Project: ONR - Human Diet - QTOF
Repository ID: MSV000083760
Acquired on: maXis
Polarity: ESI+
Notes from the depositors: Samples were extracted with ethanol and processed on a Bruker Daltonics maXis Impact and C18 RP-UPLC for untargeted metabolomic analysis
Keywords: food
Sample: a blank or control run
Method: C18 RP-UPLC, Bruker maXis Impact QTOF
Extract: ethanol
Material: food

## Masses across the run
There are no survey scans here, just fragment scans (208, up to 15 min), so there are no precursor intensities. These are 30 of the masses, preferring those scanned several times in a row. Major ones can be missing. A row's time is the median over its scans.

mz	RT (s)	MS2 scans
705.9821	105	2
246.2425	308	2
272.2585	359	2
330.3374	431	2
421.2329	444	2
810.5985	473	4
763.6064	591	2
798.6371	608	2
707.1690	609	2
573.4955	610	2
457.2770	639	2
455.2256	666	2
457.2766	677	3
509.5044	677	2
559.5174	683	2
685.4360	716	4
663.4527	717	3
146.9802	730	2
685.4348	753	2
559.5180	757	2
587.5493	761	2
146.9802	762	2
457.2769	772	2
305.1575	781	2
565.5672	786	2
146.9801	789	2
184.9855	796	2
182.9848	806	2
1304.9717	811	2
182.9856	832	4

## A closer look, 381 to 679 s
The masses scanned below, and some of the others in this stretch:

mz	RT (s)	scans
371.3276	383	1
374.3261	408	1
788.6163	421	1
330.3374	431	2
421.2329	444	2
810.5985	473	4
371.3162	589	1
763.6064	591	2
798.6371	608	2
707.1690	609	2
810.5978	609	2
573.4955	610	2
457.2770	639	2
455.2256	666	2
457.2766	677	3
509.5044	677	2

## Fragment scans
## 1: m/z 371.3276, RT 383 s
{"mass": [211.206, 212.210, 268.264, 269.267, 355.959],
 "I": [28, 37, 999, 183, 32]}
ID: Composition C21H43N2O3+; not identified further. Estimated probability 0.99.
Peak assignments:
  m/z 268.264 C17H34NO+

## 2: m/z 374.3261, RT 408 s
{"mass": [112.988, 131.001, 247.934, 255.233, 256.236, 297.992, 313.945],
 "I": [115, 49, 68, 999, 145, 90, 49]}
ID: Composition C21H44NO4+; not identified further. Estimated probability 0.97.
Peak assignments:
  m/z 255.233 C16H31O2+

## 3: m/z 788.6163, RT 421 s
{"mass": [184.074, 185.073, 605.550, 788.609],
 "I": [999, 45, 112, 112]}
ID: Ion C44H87NO8P+, likely [M+H]+ of C44H86NO8P; structure open. Estimated probability 0.95. Class: Glycerophospholipids.
Peak assignments:
  m/z 184.074 C5H15NO4P+
  m/z 605.550 C39H73O4+
  m/z 788.609 C44H87NO8P+ (precursor)

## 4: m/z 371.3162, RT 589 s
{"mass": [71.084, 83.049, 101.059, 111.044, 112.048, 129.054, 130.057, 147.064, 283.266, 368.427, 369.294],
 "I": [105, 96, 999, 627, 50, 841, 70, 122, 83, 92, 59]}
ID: C22H42O4, seen as [M+H]+. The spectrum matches Di(2-ethylhexyl) adipate, CCCCC(CC)COC(=O)CCCCC(=O)OCC(CC)CCCC (MSI level 2).
Peak assignments:
  m/z 83.049 C5H7O+
  m/z 101.059 C5H9O2+
  m/z 111.044 C6H7O2+
  m/z 129.054 C6H9O3+

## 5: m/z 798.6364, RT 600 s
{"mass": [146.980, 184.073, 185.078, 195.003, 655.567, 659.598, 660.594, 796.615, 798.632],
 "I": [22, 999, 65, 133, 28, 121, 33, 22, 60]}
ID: Ion C46H89NO7P+, likely [M+H]+ of C46H88NO7P; structure open. Estimated probability 0.96.
Peak assignments:
  m/z 184.073 C5H15NO4P+
  m/z 659.598 C43H79O4+
  m/z 798.632 C46H89NO7P+ (precursor)

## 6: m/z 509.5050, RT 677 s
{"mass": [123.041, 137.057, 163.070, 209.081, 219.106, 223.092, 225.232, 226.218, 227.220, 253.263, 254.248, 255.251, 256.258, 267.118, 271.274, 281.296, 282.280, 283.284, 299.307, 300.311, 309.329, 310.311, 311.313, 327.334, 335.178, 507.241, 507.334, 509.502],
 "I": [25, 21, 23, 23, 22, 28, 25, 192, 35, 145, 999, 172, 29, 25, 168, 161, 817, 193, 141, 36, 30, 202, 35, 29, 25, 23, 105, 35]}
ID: Ion C32H65N2O2+, likely [M+H]+ of C32H64N2O2; structure open. Estimated probability 0.94. Class: Fatty Acyls.
Possible structures for C32H64N2O2 [M+H]+ (probability):
  N-[2-(tetradecanoylamino)ethyl]hexadecanamide, CCCCCCCCCCCCCCCC(=O)NCCNC(=O)CCCCCCCCCCCCC: 0.50
  something else: 0.50
Peak assignments:
  m/z 254.248 C16H32NO+
  m/z 271.274 C16H35N2O+
  m/z 281.296 C18H37N2+
  m/z 282.280 C18H36NO+
  m/z 310.311 C20H40NO+
  m/z 509.502 C32H65N2O2+ (precursor)

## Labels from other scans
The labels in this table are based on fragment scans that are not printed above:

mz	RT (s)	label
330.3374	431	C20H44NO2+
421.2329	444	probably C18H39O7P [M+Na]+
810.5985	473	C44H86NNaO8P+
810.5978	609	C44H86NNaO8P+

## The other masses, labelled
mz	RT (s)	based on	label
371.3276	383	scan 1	C21H43N2O3+
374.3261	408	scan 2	C21H44NO4+
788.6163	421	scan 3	probably C44H86NO8P [M+H]+
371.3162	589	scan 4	putatively Di(2-ethylhexyl) adipate, C22H42O4 [M+H]+, usually a lab contaminant
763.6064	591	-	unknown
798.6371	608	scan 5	probably C46H88NO7P [M+H]+
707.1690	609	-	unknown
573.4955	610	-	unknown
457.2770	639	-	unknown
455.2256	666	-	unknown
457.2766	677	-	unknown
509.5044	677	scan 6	probably C32H64N2O2 [M+H]+